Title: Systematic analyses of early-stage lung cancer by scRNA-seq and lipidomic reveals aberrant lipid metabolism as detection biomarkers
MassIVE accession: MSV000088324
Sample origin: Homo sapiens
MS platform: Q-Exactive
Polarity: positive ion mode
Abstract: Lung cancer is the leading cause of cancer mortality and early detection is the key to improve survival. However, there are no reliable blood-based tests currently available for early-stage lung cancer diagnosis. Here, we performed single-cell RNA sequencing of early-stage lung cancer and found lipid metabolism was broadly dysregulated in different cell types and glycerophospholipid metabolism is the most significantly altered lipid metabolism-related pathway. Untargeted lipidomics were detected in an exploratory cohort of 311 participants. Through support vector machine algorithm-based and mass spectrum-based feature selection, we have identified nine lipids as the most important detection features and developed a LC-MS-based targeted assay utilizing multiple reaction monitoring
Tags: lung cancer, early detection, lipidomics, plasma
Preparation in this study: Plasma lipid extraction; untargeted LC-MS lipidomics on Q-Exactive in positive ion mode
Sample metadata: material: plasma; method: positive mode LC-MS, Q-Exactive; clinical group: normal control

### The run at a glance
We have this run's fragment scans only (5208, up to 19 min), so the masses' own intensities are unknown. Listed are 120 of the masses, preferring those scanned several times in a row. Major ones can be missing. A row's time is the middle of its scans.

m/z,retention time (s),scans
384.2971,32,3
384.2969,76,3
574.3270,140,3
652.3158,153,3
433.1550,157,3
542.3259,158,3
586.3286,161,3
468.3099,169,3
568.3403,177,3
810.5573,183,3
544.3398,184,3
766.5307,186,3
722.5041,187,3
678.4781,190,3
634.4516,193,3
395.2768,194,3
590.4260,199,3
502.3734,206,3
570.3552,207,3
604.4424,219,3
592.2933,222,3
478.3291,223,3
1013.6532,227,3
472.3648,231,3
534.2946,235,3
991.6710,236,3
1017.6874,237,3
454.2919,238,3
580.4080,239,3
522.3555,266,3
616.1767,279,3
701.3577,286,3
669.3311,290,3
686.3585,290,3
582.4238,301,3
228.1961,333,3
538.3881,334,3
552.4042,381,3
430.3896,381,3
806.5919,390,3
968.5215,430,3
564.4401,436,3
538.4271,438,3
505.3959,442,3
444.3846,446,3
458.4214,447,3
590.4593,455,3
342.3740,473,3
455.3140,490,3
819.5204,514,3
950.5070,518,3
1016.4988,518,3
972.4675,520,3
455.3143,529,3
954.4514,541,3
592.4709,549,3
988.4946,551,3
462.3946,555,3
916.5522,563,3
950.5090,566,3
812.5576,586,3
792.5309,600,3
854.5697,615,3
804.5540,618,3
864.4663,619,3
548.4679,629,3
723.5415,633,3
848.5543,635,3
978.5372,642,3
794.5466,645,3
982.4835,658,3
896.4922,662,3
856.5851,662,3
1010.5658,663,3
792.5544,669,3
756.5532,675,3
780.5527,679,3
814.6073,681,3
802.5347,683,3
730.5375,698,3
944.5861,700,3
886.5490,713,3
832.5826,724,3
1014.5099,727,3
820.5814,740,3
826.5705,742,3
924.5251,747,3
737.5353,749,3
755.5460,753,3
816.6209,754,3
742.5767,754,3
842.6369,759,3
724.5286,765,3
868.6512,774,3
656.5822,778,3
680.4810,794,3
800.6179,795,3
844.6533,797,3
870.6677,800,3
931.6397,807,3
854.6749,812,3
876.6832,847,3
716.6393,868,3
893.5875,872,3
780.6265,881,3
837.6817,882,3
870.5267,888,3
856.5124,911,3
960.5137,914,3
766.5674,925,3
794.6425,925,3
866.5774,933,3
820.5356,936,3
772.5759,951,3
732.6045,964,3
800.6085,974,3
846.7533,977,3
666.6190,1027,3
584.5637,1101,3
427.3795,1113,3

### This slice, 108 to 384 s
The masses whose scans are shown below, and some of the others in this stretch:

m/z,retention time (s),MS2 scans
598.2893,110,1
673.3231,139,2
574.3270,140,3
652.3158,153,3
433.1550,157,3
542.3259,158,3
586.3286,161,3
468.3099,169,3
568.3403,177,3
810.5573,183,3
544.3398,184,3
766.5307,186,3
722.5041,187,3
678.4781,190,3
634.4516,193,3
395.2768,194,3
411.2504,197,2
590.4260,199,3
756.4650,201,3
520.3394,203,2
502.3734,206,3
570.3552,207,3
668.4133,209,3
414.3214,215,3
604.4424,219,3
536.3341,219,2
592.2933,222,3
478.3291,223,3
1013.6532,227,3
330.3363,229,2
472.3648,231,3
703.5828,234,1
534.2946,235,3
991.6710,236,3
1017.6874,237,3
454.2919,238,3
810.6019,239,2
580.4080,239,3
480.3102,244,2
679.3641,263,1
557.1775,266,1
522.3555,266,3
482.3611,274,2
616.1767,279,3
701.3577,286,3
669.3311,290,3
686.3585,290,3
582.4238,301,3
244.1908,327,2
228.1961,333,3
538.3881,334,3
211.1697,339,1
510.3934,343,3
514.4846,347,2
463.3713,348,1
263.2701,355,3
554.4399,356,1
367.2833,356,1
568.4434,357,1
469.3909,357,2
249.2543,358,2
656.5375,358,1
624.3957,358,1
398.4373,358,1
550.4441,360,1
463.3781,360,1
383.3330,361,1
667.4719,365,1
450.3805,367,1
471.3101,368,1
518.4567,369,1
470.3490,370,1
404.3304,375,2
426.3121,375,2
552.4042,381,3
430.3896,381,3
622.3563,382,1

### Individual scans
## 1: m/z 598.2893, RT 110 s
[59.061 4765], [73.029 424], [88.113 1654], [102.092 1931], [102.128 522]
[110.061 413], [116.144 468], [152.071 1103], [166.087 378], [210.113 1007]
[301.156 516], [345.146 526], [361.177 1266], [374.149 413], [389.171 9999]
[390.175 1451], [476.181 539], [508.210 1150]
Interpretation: Best ion formula, uncertain: C33H41N3NaO6+. This ion alone may not settle the call.
Peak formulas, by exact mass:
m/z 59.061 C2H7N2+
m/z 73.029 C3H5O2+
m/z 88.113 C5H14N+
m/z 102.092 C5H12NO+
m/z 102.128 C6H16N+
m/z 110.061 C6H8NO+
m/z 116.144 C7H18N+
m/z 152.071 C8H10NO2+
m/z 210.113 C11H16NO3+
m/z 508.210 C30H31NNaO5+ loss of C3H10N2O

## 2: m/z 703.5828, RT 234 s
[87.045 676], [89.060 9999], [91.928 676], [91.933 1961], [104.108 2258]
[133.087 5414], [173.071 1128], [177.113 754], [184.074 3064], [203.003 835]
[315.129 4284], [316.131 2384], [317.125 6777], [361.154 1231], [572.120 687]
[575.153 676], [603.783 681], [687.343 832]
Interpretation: Low-mass fragments fit 104.108 C5H14NO+, 89.060 C4H9O2+, 87.045 C4H7O2+.

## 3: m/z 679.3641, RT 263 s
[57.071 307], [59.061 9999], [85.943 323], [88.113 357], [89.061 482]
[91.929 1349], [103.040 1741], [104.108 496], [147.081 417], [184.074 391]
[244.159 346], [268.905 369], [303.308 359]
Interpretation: Low-mass fragments fit 103.040 C4H7O3+, 59.061 C2H7N2+.

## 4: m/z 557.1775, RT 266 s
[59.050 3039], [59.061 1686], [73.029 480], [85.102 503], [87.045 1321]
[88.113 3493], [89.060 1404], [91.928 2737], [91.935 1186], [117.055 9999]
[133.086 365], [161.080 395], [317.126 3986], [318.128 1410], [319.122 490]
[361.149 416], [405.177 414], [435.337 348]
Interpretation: Low-mass fragments fit 117.055 C5H9O3+, 89.060 C4H9O2+, 88.113 C5H14N+, 87.045 C4H7O2+, 85.102 C6H13+, 59.061 C2H7N2+, 59.050 C3H7O+.

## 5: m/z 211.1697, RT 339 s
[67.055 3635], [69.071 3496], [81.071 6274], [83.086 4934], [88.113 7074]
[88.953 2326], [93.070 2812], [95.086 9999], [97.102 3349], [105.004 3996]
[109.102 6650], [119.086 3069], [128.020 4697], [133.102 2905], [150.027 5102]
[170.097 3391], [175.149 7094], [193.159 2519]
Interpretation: Tentatively the lipid FA 13:1;O (C13H24O3, [M+H-H2O]+).
Peak formulas, by exact mass:
m/z 67.055 C5H7+
m/z 69.071 C5H9+
m/z 81.071 C6H9+
m/z 83.086 C6H11+
m/z 93.070 C7H9+
m/z 95.086 C7H11+
m/z 97.102 C7H13+
m/z 109.102 C8H13+
m/z 133.102 C10H13+
m/z 175.149 C13H19+ loss of 2 H2O
m/z 193.159 C13H21O+ loss of H2O

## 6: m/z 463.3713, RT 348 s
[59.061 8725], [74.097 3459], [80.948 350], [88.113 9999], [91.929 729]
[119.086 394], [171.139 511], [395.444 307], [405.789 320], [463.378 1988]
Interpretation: Low-mass fragments fit 88.113 C5H14N+, 74.097 C4H12N+, 59.061 C2H7N2+. Tentative formulas, best first: C28H51N2OS+ 0.18; C31H47N2O+ 0.10.

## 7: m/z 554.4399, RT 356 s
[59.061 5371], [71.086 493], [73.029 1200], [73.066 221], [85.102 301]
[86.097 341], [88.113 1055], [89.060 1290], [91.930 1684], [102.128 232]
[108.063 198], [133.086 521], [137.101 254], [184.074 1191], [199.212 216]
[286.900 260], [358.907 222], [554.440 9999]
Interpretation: Low-mass fragments fit 89.060 C4H9O2+, 88.113 C5H14N+, 86.097 C5H12N+, 85.102 C6H13+, 73.029 C3H5O2+, 71.086 C5H11+, 59.061 C2H7N2+.

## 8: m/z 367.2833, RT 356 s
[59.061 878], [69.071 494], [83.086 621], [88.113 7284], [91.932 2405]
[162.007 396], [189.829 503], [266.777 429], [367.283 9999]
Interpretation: Low-mass fragments fit 88.113 C5H14N+, 83.086 C6H11+, 69.071 C5H9+, 59.061 C2H7N2+.

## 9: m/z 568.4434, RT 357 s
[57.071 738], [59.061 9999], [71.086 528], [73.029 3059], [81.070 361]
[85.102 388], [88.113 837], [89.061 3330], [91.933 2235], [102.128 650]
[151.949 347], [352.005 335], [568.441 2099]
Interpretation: Best ion formula, uncertain: C29H62NO9+. The call may need more than this one scan. Some main peaks are unassigned, so the spectrum may be mixed.

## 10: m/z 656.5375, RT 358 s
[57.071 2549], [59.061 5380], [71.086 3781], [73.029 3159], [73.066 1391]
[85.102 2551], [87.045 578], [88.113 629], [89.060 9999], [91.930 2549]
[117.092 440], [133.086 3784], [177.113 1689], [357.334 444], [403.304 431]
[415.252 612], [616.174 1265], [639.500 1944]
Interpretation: Low-mass fragments fit 89.060 C4H9O2+, 88.113 C5H14N+, 87.045 C4H7O2+, 85.102 C6H13+, 73.029 C3H5O2+, 71.086 C5H11+, 59.061 C2H7N2+, 57.071 C4H9+.

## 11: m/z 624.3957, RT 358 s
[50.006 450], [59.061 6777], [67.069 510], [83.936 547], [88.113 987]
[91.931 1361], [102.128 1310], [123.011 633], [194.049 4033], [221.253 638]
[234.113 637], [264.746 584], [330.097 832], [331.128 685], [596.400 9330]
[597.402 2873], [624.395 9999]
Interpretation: Low-mass fragments fit 102.128 C6H16N+, 88.113 C5H14N+, 59.061 C2H7N2+.

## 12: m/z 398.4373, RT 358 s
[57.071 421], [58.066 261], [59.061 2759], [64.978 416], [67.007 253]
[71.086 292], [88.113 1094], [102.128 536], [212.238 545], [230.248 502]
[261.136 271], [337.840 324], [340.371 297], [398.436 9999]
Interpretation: Low-mass fragments fit 102.128 C6H16N+, 88.113 C5H14N+, 71.086 C5H11+, 59.061 C2H7N2+, 58.066 C3H8N+, 57.071 C4H9+.

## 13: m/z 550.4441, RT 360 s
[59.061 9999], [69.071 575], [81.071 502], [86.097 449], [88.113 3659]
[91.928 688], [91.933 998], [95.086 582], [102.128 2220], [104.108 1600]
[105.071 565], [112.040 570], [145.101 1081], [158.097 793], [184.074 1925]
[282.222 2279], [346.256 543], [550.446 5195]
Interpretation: Low-mass fragments fit 158.097 C11H12N+, 112.040 C5H6NO2+, 105.071 C8H9+, 104.108 C5H14NO+, 102.128 C6H16N+, 95.086 C7H11+, 88.113 C5H14N+, 81.071 C6H9+, 69.071 C5H9+, 59.061 C2H7N2+.

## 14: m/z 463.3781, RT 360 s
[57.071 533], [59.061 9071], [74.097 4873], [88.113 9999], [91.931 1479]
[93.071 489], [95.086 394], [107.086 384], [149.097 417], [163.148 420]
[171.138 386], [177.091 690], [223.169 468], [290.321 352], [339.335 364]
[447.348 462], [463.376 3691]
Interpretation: Best ion formula, uncertain: C27H52NaO4+. This ion alone may not settle the call. Some main peaks are unassigned, so the spectrum may be mixed.

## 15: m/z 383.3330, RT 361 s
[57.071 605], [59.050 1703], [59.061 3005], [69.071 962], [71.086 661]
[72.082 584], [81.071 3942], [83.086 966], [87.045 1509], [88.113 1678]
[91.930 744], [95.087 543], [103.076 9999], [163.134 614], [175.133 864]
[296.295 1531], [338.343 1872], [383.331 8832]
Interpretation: Best ion formula, uncertain: C27H43O+. The call may need more than this one scan. Some main peaks are unassigned, so the spectrum may be mixed.

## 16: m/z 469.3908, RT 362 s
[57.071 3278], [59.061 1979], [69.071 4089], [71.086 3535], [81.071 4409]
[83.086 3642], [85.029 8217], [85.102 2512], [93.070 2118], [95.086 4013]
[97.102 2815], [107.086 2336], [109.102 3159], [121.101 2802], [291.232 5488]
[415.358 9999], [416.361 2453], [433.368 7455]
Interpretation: Best ion formula, uncertain: C28H53O5+. A better scan would help confirm this.
Peak formulas, by exact mass:
m/z 57.071 C4H9+
m/z 69.071 C5H9+
m/z 71.086 C5H11+
m/z 81.071 C6H9+
m/z 83.086 C6H11+
m/z 85.029 C4H5O2+
m/z 85.102 C6H13+
m/z 93.070 C7H9+
m/z 95.086 C7H11+
m/z 97.102 C7H13+
m/z 107.086 C8H11+
m/z 109.102 C8H13+
m/z 121.101 C9H13+
m/z 415.358 C28H47O2+ loss of 3 H2O
m/z 433.368 C28H49O3+ loss of 2 H2O

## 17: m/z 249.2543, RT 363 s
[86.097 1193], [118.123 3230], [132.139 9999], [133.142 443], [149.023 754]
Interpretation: Low-mass fragments fit 132.139 C7H18NO+, 118.123 C6H16NO+.

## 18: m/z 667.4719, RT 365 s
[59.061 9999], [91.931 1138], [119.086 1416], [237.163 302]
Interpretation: Low-mass fragments fit 119.086 C9H11+, 59.061 C2H7N2+.

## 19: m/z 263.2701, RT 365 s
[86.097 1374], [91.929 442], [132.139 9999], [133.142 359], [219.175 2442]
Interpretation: Best ion formula, uncertain: C14H35N2O2+.
Peak formulas, by exact mass:
m/z 86.097 C5H12N+
m/z 132.139 C7H18NO+

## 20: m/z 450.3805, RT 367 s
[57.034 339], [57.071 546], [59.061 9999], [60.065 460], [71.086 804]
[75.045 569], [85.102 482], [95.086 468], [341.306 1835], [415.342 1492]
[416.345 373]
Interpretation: Best ion formula, uncertain: C24H52NO6+. Some main peaks are unassigned, so the spectrum may be mixed.

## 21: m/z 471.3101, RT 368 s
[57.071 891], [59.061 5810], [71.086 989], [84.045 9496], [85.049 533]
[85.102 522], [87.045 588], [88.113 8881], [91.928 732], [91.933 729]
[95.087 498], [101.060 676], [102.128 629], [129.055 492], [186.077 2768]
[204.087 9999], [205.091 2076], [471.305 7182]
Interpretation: Low-mass fragments fit 102.128 C6H16N+, 88.113 C5H14N+, 87.045 C4H7O2+, 85.102 C6H13+, 84.045 C4H6NO+, 71.086 C5H11+, 59.061 C2H7N2+, 57.071 C4H9+.

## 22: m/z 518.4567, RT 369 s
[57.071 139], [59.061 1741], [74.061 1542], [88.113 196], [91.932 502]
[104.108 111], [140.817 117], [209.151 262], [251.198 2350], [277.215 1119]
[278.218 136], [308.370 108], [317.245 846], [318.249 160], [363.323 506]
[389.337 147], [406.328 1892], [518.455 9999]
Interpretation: Low-mass fragments fit 88.113 C5H14N+, 74.061 C3H8NO+, 59.061 C2H7N2+, 57.071 C4H9+.

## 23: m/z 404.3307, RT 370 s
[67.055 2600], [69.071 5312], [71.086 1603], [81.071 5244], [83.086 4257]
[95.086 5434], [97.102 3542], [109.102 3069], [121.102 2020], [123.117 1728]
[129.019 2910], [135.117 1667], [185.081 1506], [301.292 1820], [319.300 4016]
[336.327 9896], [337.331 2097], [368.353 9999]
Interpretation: Best ion formula, uncertain: C23H47ClNO2+.
Peak formulas, by exact mass:
m/z 67.055 C5H7+
m/z 69.071 C5H9+
m/z 71.086 C5H11+
m/z 81.071 C6H9+
m/z 83.086 C6H11+
m/z 95.086 C7H11+
m/z 97.102 C7H13+
m/z 109.102 C8H13+
m/z 121.102 C9H13+
m/z 123.117 C9H15+
m/z 135.117 C10H15+
m/z 336.327 C22H42NO+
m/z 368.353 C23H46NO2+ loss of HCl

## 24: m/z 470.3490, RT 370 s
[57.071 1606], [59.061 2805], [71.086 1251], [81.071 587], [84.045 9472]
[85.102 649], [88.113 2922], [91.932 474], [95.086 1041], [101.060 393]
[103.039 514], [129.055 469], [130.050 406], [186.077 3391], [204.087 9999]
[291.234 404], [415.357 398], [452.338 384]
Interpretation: Likely CCCCCCCCCCCCCCCCCC(=O)OCC(O)COC(=O)C1CCC(=O)N1 or a close isomer (C26H47NO6, [M+H]+).
Peak formulas, by exact mass:
m/z 57.071 C4H9+
m/z 71.086 C5H11+
m/z 81.071 C6H9+
m/z 84.045 C4H6NO+
m/z 85.102 C6H13+
m/z 88.113 C5H14N+
m/z 95.086 C7H11+
m/z 103.039 C4H7O3+
m/z 129.055 C6H9O3+
m/z 130.050 C5H8NO3+
m/z 186.077 C8H12NO4+
m/z 204.087 C8H14NO5+
m/z 291.234 C19H31O2+

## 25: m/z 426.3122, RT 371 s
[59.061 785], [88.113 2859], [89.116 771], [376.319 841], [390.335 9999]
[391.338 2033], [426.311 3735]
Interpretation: Low-mass fragments fit 88.113 C5H14N+, 59.061 C2H7N2+.

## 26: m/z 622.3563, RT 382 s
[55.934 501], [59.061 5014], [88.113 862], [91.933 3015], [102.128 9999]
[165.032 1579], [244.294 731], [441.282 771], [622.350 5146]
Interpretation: Low-mass fragments fit 102.128 C6H16N+, 88.113 C5H14N+, 59.061 C2H7N2+.

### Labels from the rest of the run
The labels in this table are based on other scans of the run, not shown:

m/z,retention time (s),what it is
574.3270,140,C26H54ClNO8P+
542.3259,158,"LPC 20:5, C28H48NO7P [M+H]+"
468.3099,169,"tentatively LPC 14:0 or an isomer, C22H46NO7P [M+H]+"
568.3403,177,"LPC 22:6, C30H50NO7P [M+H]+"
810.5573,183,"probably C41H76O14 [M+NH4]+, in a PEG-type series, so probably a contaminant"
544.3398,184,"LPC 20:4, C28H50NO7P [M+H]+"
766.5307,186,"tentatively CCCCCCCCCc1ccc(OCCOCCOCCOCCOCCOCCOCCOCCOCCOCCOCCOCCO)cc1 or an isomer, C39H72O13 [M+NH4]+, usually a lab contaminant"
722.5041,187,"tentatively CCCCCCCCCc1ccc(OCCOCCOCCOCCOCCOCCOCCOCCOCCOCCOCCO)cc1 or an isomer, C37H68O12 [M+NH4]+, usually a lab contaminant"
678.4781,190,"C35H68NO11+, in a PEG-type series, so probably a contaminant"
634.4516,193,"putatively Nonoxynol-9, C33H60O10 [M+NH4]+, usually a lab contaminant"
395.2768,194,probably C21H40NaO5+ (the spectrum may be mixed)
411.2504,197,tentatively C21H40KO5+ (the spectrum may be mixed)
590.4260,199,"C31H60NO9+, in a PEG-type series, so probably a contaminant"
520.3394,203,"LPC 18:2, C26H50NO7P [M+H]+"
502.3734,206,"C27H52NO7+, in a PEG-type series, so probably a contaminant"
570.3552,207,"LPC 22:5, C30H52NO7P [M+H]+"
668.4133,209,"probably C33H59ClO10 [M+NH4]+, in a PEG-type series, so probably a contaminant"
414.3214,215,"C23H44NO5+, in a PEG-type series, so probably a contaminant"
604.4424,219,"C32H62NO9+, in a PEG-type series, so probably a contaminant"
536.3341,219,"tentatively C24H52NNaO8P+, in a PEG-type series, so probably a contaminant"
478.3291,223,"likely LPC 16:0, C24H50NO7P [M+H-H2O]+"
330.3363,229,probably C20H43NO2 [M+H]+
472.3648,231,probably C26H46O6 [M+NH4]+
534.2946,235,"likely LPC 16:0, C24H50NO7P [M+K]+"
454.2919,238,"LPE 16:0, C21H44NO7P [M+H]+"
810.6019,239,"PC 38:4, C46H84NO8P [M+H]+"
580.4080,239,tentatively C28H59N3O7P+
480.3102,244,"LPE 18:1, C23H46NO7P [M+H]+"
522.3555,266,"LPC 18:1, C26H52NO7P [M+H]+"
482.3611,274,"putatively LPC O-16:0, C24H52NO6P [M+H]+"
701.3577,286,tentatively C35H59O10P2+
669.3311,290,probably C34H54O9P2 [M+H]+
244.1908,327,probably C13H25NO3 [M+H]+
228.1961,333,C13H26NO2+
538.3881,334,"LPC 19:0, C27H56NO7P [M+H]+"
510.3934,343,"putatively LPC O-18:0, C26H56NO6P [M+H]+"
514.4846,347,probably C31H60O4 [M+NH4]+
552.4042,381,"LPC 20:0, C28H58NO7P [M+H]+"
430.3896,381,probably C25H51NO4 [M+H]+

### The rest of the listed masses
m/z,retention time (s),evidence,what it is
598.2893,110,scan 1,tentatively C33H41N3NaO6+
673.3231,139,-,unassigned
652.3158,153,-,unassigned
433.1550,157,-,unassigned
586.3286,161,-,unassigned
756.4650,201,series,"likely an ethoxylated polymer, one of a series with steps of C2H4O"
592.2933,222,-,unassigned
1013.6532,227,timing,probably [2M+Na]+ of the molecule that gives 478.3291 (likely LPC 16:0)
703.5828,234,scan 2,unassigned
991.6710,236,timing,probably [2M+H]+ of the molecule that gives 534.2946 (likely LPC 16:0)
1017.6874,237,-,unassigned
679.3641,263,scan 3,unassigned
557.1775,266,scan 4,unassigned
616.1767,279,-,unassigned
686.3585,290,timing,probably [M+NH4]+ of the molecule that gives 669.3311 (C34H54O9P2)
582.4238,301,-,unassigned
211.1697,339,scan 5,"tentatively FA 13:1;O, C13H24O3 [M+H-H2O]+"
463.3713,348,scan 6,unassigned
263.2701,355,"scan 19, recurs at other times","tentatively C14H35N2O2+ (perhaps background, or a peak's tail)"
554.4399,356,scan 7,unassigned
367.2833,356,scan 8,unassigned
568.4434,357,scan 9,tentatively C29H62NO9+ (the spectrum may be mixed)
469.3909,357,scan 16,tentatively C28H53O5+
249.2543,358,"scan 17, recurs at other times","unassigned (perhaps background, or a peak's tail)"
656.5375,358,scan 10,unassigned
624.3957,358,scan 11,unassigned
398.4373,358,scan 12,unassigned
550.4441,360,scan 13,unassigned
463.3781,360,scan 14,tentatively C27H52NaO4+ (the spectrum may be mixed)
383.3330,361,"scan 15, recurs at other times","tentatively C27H43O+ (the spectrum may be mixed) (perhaps background, or a peak's tail)"
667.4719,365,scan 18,unassigned
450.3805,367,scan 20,tentatively C24H52NO6+ (the spectrum may be mixed)
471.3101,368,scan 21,unassigned
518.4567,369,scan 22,unassigned
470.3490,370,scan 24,"likely CCCCCCCCCCCCCCCCCC(=O)OCC(O)COC(=O)C1CCC(=O)N1 or an isomer, C26H47NO6 [M+H]+"
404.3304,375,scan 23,tentatively C23H47ClNO2+
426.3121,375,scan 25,unassigned
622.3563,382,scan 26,unassigned

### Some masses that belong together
- At 223 s, 2 masses probably come from one molecule, likely LPC 16:0 (C24H50NO7P): 478.3291 [M+H-H2O]+ and 1013.6532 [2M+Na]+.
- At 235 s, 2 masses probably come from one molecule, likely LPC 16:0 (C24H50NO7P): 534.2946 [M+K]+ and 991.6710 [2M+H]+.
- At 290 s, 2 masses probably come from one molecule, C34H54O9P2: 669.3311 [M+H]+ and 686.3585 [M+NH4]+.